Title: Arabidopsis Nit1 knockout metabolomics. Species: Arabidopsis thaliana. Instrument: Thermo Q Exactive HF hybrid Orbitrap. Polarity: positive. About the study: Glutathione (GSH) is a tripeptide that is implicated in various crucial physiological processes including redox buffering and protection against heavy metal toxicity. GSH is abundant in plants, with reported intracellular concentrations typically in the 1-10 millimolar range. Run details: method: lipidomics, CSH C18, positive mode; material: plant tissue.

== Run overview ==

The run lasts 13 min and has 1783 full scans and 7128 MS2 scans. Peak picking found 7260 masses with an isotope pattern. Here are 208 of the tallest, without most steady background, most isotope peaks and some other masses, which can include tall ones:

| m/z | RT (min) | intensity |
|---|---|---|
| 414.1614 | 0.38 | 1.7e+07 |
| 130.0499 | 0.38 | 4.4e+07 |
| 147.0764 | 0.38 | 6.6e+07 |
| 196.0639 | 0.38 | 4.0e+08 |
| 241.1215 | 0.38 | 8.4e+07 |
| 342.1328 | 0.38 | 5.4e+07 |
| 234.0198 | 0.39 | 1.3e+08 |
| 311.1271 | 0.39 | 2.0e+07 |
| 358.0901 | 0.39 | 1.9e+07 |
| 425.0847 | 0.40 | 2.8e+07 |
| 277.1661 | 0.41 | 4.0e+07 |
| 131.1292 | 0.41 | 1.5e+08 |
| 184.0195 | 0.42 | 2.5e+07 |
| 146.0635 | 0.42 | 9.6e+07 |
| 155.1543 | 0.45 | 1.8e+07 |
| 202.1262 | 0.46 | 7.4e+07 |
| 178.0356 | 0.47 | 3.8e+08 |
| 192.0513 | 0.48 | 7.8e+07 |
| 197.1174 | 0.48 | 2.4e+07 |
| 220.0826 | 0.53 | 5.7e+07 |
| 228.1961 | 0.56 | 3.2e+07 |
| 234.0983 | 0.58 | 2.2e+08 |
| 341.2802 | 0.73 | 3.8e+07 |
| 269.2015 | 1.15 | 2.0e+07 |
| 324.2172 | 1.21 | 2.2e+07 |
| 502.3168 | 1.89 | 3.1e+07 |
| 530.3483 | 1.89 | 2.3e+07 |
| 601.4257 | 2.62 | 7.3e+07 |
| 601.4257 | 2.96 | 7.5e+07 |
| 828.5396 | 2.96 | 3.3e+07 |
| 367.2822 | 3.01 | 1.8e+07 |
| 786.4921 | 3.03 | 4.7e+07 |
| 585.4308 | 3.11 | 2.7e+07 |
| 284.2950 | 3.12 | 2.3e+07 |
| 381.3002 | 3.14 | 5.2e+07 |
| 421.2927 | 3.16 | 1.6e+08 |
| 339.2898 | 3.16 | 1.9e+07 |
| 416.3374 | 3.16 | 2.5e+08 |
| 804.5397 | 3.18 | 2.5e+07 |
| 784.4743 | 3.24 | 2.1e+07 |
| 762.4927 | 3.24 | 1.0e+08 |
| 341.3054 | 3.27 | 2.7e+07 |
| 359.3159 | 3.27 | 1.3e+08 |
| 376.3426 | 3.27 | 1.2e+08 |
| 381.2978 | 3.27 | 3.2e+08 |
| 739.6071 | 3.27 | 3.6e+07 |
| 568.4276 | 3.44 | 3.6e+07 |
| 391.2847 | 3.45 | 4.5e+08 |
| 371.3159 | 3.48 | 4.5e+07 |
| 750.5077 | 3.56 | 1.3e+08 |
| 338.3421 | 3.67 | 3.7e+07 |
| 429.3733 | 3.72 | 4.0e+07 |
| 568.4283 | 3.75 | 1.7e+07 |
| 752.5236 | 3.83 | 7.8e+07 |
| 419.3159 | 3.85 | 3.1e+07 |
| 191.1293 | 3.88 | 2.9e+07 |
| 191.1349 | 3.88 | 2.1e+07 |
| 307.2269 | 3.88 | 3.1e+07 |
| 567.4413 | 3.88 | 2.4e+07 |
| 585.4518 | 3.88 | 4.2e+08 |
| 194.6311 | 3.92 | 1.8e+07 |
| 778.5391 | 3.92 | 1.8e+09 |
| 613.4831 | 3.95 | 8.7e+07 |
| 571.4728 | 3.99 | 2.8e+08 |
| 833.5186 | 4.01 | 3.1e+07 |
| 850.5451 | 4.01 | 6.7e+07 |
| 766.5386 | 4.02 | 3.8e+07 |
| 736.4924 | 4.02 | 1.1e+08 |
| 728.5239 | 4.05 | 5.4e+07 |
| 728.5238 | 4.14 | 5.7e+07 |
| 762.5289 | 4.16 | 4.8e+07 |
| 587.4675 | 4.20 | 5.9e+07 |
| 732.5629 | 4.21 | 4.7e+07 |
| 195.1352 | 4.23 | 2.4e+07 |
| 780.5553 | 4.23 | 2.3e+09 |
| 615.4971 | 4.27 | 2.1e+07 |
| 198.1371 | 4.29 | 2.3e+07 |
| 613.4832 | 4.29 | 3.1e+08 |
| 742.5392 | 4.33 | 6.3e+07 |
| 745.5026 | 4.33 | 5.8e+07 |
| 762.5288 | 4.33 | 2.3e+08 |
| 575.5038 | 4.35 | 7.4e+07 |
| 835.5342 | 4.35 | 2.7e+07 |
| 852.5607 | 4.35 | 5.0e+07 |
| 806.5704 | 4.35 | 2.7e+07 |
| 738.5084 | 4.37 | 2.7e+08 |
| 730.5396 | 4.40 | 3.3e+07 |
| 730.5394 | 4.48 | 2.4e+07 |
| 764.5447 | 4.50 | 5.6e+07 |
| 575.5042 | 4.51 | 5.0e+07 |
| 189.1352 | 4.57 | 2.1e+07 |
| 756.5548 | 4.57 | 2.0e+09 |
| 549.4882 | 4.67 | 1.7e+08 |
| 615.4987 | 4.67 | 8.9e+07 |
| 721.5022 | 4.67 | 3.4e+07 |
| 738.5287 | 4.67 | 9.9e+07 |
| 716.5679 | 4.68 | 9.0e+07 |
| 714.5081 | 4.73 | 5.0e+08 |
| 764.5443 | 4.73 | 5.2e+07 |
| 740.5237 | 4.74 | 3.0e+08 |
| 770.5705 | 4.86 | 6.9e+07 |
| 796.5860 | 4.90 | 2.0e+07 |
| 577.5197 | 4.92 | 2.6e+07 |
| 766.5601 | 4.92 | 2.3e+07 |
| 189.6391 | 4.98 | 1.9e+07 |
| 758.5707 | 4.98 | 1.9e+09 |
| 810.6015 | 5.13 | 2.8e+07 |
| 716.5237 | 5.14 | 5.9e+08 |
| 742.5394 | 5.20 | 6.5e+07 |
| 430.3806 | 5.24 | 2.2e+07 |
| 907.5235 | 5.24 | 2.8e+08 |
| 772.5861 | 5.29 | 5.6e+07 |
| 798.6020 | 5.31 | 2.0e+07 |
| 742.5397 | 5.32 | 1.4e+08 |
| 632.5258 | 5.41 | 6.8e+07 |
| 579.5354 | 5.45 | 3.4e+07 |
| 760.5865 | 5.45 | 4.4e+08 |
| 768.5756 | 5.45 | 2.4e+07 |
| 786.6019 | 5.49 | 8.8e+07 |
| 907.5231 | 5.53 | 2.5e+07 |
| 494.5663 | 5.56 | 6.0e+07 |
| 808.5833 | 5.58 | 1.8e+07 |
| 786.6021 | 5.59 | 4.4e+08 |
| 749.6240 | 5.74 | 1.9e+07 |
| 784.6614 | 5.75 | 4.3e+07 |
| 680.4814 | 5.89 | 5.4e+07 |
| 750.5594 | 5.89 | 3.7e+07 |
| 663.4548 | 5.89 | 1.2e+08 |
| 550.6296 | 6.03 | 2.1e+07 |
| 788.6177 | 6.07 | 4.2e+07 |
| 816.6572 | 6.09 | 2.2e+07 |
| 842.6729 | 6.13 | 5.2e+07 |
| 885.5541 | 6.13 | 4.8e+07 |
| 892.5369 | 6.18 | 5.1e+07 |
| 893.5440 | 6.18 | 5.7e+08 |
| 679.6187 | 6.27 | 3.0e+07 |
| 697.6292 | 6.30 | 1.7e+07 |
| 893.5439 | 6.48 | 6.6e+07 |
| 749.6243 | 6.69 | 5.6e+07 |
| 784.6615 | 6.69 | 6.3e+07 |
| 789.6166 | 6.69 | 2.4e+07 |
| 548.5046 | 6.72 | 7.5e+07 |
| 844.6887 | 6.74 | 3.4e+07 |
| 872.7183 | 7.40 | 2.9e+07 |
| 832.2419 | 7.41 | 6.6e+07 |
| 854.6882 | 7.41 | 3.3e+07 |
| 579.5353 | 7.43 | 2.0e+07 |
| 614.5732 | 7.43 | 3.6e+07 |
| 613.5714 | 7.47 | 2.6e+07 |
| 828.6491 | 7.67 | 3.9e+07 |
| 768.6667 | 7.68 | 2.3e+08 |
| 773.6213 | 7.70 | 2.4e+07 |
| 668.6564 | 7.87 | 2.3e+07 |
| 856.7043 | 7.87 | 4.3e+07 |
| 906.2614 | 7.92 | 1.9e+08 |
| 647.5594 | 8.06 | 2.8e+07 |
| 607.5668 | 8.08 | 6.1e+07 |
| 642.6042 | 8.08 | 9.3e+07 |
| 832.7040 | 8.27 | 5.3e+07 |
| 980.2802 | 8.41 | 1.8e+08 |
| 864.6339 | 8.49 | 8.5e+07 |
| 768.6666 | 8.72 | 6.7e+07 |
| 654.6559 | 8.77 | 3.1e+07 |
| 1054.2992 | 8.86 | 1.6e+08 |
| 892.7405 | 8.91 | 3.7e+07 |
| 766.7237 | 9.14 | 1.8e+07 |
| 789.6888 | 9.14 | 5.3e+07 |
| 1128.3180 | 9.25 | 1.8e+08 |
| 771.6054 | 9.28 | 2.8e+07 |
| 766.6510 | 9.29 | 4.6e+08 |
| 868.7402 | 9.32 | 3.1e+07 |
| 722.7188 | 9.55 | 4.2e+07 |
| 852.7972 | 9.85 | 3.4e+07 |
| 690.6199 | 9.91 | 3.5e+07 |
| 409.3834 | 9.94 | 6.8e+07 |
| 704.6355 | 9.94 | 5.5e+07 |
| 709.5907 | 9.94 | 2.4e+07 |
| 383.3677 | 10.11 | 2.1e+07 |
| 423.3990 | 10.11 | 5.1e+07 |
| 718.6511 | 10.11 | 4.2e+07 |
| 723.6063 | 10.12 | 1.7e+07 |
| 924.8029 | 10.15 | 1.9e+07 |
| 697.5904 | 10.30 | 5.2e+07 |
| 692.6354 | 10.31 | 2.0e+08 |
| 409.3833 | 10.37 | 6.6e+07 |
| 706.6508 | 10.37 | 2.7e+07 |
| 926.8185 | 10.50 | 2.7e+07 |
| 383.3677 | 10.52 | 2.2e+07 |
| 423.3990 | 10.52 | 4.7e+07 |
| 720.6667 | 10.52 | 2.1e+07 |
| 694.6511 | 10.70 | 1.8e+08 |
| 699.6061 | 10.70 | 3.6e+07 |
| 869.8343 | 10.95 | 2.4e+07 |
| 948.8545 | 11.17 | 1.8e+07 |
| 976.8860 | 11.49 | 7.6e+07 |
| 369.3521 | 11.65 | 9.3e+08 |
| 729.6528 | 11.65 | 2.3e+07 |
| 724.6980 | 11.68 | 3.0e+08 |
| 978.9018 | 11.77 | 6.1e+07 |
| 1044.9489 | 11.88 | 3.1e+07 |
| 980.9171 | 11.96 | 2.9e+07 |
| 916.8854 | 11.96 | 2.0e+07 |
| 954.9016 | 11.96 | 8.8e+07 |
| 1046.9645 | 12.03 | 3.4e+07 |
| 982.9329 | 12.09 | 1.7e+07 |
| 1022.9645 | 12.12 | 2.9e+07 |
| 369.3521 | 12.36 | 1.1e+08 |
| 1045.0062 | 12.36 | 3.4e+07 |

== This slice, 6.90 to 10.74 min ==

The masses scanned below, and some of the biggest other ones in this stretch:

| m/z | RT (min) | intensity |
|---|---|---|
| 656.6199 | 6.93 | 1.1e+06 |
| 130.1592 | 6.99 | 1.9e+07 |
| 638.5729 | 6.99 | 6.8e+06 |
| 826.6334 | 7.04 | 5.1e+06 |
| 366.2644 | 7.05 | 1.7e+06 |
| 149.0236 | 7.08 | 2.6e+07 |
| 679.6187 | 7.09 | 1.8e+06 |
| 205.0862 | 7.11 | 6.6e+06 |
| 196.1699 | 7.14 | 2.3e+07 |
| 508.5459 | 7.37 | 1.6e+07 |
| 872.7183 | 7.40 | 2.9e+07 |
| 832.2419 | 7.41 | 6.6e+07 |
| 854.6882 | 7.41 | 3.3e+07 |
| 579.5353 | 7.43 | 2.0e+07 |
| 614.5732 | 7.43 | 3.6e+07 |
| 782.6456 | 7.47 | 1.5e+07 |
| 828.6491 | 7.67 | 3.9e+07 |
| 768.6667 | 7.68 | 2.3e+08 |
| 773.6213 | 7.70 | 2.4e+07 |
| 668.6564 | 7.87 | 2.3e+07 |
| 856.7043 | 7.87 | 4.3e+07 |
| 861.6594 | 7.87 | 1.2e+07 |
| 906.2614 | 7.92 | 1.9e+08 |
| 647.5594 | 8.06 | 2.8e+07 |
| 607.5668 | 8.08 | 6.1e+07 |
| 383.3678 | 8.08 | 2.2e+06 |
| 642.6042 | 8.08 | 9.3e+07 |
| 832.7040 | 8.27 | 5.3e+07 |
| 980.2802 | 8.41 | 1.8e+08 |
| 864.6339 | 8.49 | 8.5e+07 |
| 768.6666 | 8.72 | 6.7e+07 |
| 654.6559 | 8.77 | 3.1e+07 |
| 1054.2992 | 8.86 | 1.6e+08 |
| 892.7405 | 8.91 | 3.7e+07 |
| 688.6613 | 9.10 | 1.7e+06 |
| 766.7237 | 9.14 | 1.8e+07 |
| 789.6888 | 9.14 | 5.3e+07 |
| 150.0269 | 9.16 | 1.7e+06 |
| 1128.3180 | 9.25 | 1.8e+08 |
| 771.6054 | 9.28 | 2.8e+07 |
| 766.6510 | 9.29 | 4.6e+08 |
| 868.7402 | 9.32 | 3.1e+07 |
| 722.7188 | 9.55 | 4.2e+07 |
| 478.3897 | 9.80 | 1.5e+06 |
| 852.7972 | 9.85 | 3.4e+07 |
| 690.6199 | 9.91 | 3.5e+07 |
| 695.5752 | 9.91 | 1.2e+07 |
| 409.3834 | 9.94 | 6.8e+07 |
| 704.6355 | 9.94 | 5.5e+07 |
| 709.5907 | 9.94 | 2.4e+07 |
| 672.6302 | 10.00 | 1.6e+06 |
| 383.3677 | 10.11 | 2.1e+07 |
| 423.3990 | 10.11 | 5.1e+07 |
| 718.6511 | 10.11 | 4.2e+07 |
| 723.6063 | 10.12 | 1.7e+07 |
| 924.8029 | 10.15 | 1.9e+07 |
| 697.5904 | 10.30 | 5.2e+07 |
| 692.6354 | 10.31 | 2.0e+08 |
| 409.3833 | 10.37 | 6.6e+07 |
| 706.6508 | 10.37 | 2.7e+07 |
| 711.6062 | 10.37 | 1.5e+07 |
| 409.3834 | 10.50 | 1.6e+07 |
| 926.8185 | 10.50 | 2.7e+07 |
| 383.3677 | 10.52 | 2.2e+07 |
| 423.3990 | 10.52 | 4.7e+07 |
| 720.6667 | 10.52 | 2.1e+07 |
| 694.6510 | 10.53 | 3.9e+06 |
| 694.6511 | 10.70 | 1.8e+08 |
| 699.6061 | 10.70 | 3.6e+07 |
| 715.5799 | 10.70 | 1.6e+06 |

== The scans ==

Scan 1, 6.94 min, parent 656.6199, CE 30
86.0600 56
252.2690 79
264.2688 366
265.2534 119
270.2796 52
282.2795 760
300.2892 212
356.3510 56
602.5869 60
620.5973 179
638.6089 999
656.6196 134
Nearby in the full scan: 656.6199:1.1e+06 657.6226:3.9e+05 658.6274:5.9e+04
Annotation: A weak lead: Cer 40:0;O4, C40H81NO5, [M+H]+.

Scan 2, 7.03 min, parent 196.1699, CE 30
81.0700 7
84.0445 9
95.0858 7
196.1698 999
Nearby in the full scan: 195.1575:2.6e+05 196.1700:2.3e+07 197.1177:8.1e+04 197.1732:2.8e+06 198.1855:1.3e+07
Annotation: Fragments: 95.0858 C7H11+, 84.0445 C4H6NO+, 81.0700 C6H9+. Composition C12H22NO+; not identified further.

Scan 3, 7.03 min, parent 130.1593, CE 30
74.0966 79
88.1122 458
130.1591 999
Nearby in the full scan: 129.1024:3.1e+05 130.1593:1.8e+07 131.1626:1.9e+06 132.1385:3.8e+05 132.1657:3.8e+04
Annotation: Composition C8H20N+; not identified further. Class: Organonitrogen compounds.

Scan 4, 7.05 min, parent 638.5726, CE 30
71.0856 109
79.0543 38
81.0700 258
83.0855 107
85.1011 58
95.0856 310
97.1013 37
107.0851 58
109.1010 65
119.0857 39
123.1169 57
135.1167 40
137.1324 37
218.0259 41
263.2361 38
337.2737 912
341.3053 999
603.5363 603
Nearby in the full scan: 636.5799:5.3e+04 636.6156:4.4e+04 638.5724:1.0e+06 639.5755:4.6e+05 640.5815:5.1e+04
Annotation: Fragments: 341.3053 C21H41O3+, 337.2737 C21H37O3+. DG 18:0_18:2, C39H72O5, [M+NH4]+; diacylglycerol by its class-specific fragments.

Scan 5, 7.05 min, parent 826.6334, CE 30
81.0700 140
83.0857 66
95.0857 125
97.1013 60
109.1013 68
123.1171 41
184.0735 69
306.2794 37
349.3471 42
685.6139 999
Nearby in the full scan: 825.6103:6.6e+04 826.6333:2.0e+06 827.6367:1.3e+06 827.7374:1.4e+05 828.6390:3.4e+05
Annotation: Composition C47H89NO8P+; not identified further. Class: Glycerophospholipids.

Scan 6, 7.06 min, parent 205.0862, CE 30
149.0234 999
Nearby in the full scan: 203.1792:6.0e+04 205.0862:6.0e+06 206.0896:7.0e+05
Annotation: Composition C12H13O3+; not identified further. Possibly formed in the source.

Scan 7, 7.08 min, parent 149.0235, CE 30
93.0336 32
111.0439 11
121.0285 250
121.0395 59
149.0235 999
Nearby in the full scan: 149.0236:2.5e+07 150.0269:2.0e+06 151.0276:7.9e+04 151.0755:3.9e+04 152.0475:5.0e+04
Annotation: Peaks explained: 121.0285 C7H5O2+, 93.0336 C6H5O+. Composition C8H5O3+; not identified further.

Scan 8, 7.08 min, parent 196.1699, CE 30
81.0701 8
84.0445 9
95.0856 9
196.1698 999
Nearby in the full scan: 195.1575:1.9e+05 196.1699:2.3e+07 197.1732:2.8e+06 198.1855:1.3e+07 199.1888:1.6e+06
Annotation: Peaks explained: 95.0856 C7H11+, 84.0445 C4H6NO+. Composition C12H22NO+; not identified further.

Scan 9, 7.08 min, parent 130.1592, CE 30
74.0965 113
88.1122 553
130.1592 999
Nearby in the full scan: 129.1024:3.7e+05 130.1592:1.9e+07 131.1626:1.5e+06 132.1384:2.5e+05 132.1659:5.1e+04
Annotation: Fragments: 88.1122 C5H14N+, 74.0965 C4H12N+. Composition C8H20N+; not identified further. Class: Organonitrogen compounds.

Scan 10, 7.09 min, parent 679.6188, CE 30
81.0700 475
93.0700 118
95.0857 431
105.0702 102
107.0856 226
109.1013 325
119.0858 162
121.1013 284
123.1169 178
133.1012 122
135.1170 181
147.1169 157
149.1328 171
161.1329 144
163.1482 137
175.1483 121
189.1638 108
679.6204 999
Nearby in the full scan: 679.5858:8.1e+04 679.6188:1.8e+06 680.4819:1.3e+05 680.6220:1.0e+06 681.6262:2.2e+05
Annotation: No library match. Tentative formulas, best first: C50H79+, score 0.87. The first would be C50H78 as [M+H]+. If C50H79+: assigned product ions: 109.1013 C8H13+, 95.0857 C7H11+, 81.0700 C6H9+.

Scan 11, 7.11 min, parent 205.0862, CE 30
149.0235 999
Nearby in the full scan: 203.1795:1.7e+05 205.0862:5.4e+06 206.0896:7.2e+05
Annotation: Composition C12H13O3+; not identified further.

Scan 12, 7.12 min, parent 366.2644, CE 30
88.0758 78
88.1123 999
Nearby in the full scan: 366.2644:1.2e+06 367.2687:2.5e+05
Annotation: Fragments: 88.1123 C5H14N+, 88.0758 C4H10NO+. Ion formula probably C21H36NO4+.

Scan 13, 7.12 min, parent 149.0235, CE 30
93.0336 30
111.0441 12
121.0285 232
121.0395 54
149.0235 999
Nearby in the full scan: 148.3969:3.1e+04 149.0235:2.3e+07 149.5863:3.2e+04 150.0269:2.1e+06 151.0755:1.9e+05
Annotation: Fragments: 121.0285 C7H5O2+, 93.0336 C6H5O+. Composition C8H5O3+; not identified further.

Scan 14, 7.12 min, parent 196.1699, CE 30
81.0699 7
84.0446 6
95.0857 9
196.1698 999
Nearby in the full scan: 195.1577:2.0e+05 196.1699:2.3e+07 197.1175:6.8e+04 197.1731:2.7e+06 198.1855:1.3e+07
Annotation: Composition C12H22NO+; not identified further.

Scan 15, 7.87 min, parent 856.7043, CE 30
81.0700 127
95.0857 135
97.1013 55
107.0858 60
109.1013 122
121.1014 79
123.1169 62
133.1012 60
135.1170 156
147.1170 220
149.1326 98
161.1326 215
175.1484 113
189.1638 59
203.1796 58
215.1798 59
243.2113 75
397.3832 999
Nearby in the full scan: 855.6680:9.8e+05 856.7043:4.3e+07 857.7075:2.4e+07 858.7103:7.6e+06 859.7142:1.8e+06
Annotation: Peaks explained: 397.3832 C29H49+, 161.1326 C12H17+, 147.1170 C11H15+, 135.1170 C10H15+. [M+NH4]+ of C53H90O7; a weak lead is CCCCCCC=CCC=CCCCCCCC(=O)OCC1OC(OC2CCC3(C)C(=CCC4C3CCC3(C)C(C(C)CCC(CC)C(C)C)CCC43)C2)C(O)C(O)C1O or something close to it. Class: Steroids and steroid derivatives.
Chance of each structure for C53H90O7 [M+NH4]+: CCCCCCC=CCC=CCCCCCCC(=O)OCC1OC(OC2CCC3(C)C(=CCC4C3CCC3(C)C(C(C)CCC(CC)C(C)C)CCC43)C2)C(O)C(O)C1O, p=21% | CCCCCC=CCC=CCCCCCCCC(=O)OC1C(O)C(CO)OC(OC2CCC3(C)C(=CCC4C3CCC3(C)C(C(C)CCC(CC)C(C)C)CCC43)C2)C1O, p=5% | other, p=74%

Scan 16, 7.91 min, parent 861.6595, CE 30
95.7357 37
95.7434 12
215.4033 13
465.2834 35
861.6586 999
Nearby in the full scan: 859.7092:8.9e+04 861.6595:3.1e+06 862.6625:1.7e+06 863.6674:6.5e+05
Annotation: Comes out with scan 15, and the two masses fit one molecule, C53H90O7, as [M+NH4]+ there and [M+Na]+ here. The ion is then C53H90NaO7+.

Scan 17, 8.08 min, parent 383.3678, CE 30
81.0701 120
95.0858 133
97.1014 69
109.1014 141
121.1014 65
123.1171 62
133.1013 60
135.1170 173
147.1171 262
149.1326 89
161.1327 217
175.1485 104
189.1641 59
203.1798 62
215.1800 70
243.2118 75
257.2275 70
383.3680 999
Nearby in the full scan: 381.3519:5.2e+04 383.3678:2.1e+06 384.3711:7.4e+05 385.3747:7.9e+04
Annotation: Assigned ions: 161.1327 C12H17+, 147.1171 C11H15+, 135.1170 C10H15+. Composition C28H47+; not identified further. Class: Steroids and steroid derivatives.

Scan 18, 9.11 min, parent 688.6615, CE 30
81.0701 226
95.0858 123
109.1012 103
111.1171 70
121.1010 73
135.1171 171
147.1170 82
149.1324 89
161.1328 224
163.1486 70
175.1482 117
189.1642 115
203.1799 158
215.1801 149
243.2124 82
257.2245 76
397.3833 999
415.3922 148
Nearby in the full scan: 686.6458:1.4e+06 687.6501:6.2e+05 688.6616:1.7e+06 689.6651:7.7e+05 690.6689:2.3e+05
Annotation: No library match. Tentative formulas, best first: C45H86NO3+, score 0.77. If C45H86NO3+: assigned ions: 161.1328 C12H17+, 135.1171 C10H15+, 81.0701 C6H9+.

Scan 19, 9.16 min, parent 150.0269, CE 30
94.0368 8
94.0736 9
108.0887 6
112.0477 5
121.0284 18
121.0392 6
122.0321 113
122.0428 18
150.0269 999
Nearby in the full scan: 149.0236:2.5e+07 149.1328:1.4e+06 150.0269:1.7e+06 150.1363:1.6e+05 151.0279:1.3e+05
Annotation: Composition C8H5O3+; not identified further. The selected precursor is its M+1 isotope peak.

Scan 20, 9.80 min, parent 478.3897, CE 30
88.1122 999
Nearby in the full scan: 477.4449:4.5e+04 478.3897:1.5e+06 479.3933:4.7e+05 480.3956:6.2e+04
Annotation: Ion formula probably C29H52NO4+. Class: Steroids and steroid derivatives.

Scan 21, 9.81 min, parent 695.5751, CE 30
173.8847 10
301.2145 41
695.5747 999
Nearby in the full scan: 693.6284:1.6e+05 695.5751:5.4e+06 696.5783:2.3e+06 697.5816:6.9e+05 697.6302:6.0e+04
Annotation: [M+Na]+ of C47H76O2; a weak lead is SE 29:2/18:3, CCC=CCC=CCC=CCCCCCCCC(=O)OC1CCC2(C)C(=CCC3C2CCC2(C)C(C(C)C=CC(CC)C(C)C)CCC32)C1 or something close to it.
Chance of each structure for C47H76O2 [M+Na]+: SE 29:2/18:3, CCC=CCC=CCC=CCCCCCCCC(=O)OC1CCC2(C)C(=CCC3C2CCC2(C)C(C(C)C=CC(CC)C(C)C)CCC32)C1, p=22% | CCC=CCC=CCC=CCCCCCCCC(=O)OC1CCC23CC24CCC2(C)C(C(C)CCC=C(C)C)CCC2(C)C4CCC3C1C (in silico), p=4% | other, p=74%

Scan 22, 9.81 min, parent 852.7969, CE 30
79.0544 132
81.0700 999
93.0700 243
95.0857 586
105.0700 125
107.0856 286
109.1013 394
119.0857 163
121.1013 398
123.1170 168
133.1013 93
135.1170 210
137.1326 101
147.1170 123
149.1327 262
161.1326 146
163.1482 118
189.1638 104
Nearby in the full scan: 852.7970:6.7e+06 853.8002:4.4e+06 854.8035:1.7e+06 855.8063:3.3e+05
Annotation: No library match. Formula: undetermined. Fragments with one fitting formula: 149.1327 C11H17+, 109.1013 C8H13+, 107.0856 C8H11+, 95.0857 C7H11+, 81.0700 C6H9+.

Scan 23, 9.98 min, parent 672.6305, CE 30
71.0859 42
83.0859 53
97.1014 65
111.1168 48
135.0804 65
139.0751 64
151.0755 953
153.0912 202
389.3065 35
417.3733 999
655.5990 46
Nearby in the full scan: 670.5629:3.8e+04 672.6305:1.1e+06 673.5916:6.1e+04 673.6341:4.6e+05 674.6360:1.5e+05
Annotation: Assigned ions: 417.3733 C28H49O2+, 153.0912 C9H13O2+, 151.0755 C9H11O2+, 97.1014 C7H13+. [M+NH4]+ of C44H78O3; a weak lead is CCCCCCCCCCCCCCCC(=O)Oc1cc2c(c(C)c1C)OC(C)(CCCC(C)CCCC(C)CCCC(C)C)CC2 or something close to it.
Chance of each structure for C44H78O3 [M+NH4]+: CCCCCCCCCCCCCCCC(=O)Oc1cc2c(c(C)c1C)OC(C)(CCCC(C)CCCC(C)CCCC(C)C)CC2, p=22% | CCCCCCCCCCCCCCCC(=O)Oc1cc2c(c(C)c1C)OC(C)C(CCCC(C)CCCC(C)CCCC(C)C)C2, p=7% | CCCCCCCCCCCCCCCCC1(C)CCc2cc(OC(=O)CCCCCCCCCCCCCCC)c(C)c(C)c2O1 (in silico), p=5% | CCCCCCCCCCCCCCCC(=O)Oc1cc(C)c2c(c1C)CCC(C)(CCCC(C)CCCC(C)CCCC(C)C)O2 (in silico), p=3% | other, p=63%

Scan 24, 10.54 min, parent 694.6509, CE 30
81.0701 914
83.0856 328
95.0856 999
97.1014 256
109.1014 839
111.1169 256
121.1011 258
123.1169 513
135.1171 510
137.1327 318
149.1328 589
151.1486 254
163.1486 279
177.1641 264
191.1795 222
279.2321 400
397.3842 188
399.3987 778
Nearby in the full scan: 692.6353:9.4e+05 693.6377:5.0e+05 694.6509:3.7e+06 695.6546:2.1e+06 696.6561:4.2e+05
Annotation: Peaks explained: 95.0856 C7H11+, 81.0701 C6H9+. Ion C47H84NO2+, likely [M+NH4]+ of C47H80O2; structure open.
Chance of each structure for C47H80O2 [M+NH4]+: CCC=CCC=CCC=CCCCCCCCC(=O)OC1CCC2(C)C(CCC3C2CCC2(C)C(C(C)CCC(CC)C(C)C)CCC32)C1, p=29% | CCC=CCC=CCC=CCCCCCCCC(=O)OCCC(CCC(C)C1CCC2C3CCC4CCCCC4(C)C3CCC12C)C(C)C, p=17% | CCC=CCCC=CC=CCCCCCCCC(=O)OC1CCC2(C)C(CCC3C2CCC2(C)C(C(C)CCCC(C)(C)CC)CCC32)C1, p=3% | other, p=51%

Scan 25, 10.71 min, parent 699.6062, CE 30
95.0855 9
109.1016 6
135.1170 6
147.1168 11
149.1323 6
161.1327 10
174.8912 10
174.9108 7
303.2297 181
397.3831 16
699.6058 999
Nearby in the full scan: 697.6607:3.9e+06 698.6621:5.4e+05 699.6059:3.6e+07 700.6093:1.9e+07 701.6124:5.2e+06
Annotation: Fragment formulas: 397.3831 C29H49+, 303.2297 C18H32NaO2+, 161.1327 C12H17+, 147.1168 C11H15+, 95.0855 C7H11+. Likely SE 29:1/18:2, CCCCCC=CCC=CCCCCCCCC(=O)OC1CCC2(C)C(=CCC3C2CCC2(C)C(C(C)CCC(CC)C(C)C)CCC32)C1 or a close isomer (C47H80O2, [M+Na]+). Class: Steroids and steroid derivatives.

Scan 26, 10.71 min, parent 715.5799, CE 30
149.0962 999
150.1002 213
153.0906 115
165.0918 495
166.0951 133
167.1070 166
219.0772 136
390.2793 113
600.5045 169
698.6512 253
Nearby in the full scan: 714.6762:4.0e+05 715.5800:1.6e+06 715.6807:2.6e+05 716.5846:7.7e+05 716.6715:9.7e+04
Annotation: Appears at about the same time as scan 25, and the two masses fit one molecule, C47H80O2, as [M+Na]+ there and [M+K]+ here. Likely SE 29:1/18:2, CCCCCC=CCC=CCCCCCCCC(=O)OC1CCC2(C)C(=CCC3C2CCC2(C)C(C(C)CCC(CC)C(C)C)CCC32)C1 or a close isomer (C47H80O2, [M+K]+). Class: Steroids and steroid derivatives. This ion alone may not settle the call.

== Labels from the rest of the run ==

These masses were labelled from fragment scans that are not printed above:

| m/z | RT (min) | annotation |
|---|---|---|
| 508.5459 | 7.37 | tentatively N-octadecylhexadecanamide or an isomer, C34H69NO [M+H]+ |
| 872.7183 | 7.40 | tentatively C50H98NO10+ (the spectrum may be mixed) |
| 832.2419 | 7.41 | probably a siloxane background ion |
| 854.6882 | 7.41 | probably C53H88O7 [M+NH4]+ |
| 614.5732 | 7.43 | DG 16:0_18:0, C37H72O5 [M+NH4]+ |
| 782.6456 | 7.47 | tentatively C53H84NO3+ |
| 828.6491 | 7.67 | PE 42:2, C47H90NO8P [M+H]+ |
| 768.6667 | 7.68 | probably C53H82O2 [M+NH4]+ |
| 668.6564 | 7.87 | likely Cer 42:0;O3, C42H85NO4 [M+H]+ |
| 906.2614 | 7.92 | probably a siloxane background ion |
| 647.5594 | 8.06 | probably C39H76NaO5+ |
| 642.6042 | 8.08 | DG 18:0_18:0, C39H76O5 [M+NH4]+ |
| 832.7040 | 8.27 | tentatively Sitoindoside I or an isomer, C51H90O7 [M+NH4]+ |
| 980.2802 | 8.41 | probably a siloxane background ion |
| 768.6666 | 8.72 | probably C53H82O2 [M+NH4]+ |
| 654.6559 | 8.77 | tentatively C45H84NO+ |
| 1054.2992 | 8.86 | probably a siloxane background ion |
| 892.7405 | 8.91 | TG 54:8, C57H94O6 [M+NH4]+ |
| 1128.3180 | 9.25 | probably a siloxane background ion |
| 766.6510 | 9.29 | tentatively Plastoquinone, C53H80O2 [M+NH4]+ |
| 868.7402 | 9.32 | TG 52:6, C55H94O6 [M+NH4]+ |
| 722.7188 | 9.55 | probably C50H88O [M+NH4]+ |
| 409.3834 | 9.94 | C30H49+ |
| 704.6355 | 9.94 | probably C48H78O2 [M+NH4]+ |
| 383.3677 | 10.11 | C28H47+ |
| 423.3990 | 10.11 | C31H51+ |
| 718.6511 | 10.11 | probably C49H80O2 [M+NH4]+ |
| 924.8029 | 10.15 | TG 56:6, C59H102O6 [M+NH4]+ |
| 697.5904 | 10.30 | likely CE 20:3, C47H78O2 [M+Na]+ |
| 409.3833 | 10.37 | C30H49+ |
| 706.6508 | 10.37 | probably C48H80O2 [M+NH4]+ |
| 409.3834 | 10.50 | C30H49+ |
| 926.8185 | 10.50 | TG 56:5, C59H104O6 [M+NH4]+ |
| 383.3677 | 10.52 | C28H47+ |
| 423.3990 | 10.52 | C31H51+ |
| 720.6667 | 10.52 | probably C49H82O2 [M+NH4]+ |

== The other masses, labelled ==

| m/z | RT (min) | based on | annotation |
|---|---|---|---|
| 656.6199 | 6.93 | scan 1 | tentatively Cer 40:0;O4, C40H81NO5 [M+H]+ |
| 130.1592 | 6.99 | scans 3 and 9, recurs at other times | C8H20N+ (perhaps background, or a peak's tail) |
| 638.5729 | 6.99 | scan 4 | DG 18:0_18:2, C39H72O5 [M+NH4]+ |
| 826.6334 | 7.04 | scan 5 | C47H89NO8P+ |
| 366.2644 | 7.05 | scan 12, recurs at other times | tentatively C21H36NO4+ (perhaps background, or a peak's tail) |
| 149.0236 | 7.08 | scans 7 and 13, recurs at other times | C8H5O3+ (perhaps background, or a peak's tail) |
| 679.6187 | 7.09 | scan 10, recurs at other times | no label (perhaps background, or a peak's tail) |
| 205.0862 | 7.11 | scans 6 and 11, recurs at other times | C12H13O3+ (perhaps background, or a peak's tail) |
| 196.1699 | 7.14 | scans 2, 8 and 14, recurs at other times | C12H22NO+ (perhaps background, or a peak's tail) |
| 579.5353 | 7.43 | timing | probably [M+H-H2O]+ of the molecule that gives 614.5732 (DG 16:0_18:0) |
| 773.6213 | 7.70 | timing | probably [M+Na]+ of the molecule that gives 768.6667 (C53H82O2) |
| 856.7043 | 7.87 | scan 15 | tentatively CCCCCCC=CCC=CCCCCCCC(=O)OCC1OC(OC2CCC3(C)C(=CCC4C3CCC3(C)C(C(C)CCC(CC)C(C)C)CCC43)C2)C(O)C(O)C1O or an isomer, C53H90O7 [M+NH4]+ |
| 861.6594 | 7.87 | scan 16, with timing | probably [M+Na]+ of the molecule that gives 856.7043 (C53H90O7) |
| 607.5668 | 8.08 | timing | probably [M+H-H2O]+ of the molecule that gives 642.6042 (DG 18:0_18:0) |
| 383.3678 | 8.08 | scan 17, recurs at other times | C28H47+ (perhaps background, or a peak's tail) |
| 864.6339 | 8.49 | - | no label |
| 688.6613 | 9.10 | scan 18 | no label |
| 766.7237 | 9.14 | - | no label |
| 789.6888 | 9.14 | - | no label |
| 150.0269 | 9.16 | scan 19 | perhaps an isotope peak of C8H5O3+ |
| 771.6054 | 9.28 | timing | probably [M+Na]+ of the molecule that gives 766.6510 (tentatively Plastoquinone) |
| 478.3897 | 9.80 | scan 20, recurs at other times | tentatively C29H52NO4+ (perhaps background, or a peak's tail) |
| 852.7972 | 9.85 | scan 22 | no label |
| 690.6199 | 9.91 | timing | probably [M+NH4]+ of the molecule that gives 695.5752 (tentatively SE 29:2/18:3 or an isomer) |
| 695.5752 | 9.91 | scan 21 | tentatively SE 29:2/18:3 or an isomer, C47H76O2 [M+Na]+ |
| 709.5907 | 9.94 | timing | probably [M+Na]+ of the molecule that gives 704.6355 (C48H78O2) |
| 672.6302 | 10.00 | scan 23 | tentatively CCCCCCCCCCCCCCCC(=O)Oc1cc2c(c(C)c1C)OC(C)(CCCC(C)CCCC(C)CCCC(C)C)CC2 or an isomer, C44H78O3 [M+NH4]+ |
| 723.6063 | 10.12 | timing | probably [M+Na]+ of the molecule that gives 718.6511 (C49H80O2) |
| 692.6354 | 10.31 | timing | probably [M+NH4]+ of the molecule that gives 697.5904 (likely CE 20:3) |
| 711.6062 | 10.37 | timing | probably [M+Na]+ of the molecule that gives 706.6508 (C48H80O2) |
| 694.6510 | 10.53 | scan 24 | probably C47H80O2 [M+NH4]+ |
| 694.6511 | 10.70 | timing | probably [M+NH4]+ of the molecule that gives 699.6061 (likely SE 29:1/18:2 or an isomer) |
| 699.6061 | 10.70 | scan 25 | likely SE 29:1/18:2 or an isomer, C47H80O2 [M+Na]+ |
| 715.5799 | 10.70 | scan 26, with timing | probably [M+K]+ of the molecule that gives 699.6061 (likely SE 29:1/18:2 or an isomer) |

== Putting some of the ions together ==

- At 7.43 min, 2 masses probably come from one molecule, DG 16:0_18:0 (C37H72O5): 614.5732 [M+NH4]+ and 579.5353 [M+H-H2O]+.
- At 7.68 min, 2 masses probably come from one molecule, C53H82O2: 768.6667 [M+NH4]+ and 773.6213 [M+Na]+.
- At 7.87 min, 2 masses probably come from one molecule, tentatively CCCCCCC=CCC=CCCCCCCC(=O)OCC1OC(OC2CCC3(C)C(=CCC4C3CCC3(C)C(C(C)CCC(CC)C(C)C)CCC43)C2)C(O)C(O)C1O or an isomer (C53H90O7): 856.7043 [M+NH4]+ and 861.6594 [M+Na]+.
- At 8.08 min, 2 masses probably come from one molecule, DG 18:0_18:0 (C39H76O5): 642.6042 [M+NH4]+ and 607.5668 [M+H-H2O]+.
- At 9.29 min, 2 masses probably come from one molecule, tentatively Plastoquinone (C53H80O2): 766.6510 [M+NH4]+ and 771.6054 [M+Na]+.
- At 9.91 min, 2 masses probably come from one molecule, tentatively SE 29:2/18:3 or an isomer (C47H76O2): 695.5752 [M+Na]+ and 690.6199 [M+NH4]+.
- At 9.94 min, 2 masses probably come from one molecule, C48H78O2: 704.6355 [M+NH4]+ and 709.5907 [M+Na]+.
- At 10.11 min, 2 masses probably come from one molecule, C49H80O2: 718.6511 [M+NH4]+ and 723.6063 [M+Na]+.
- At 10.30 min, 2 masses probably come from one molecule, likely CE 20:3 (C47H78O2): 697.5904 [M+Na]+ and 692.6354 [M+NH4]+.
- At 10.37 min, 2 masses probably come from one molecule, C48H80O2: 706.6508 [M+NH4]+ and 711.6062 [M+Na]+.
- At 10.70 min, 3 masses probably come from one molecule, likely SE 29:1/18:2 or an isomer (C47H80O2): 699.6061 [M+Na]+, 694.6511 [M+NH4]+ and 715.5799 [M+K]+.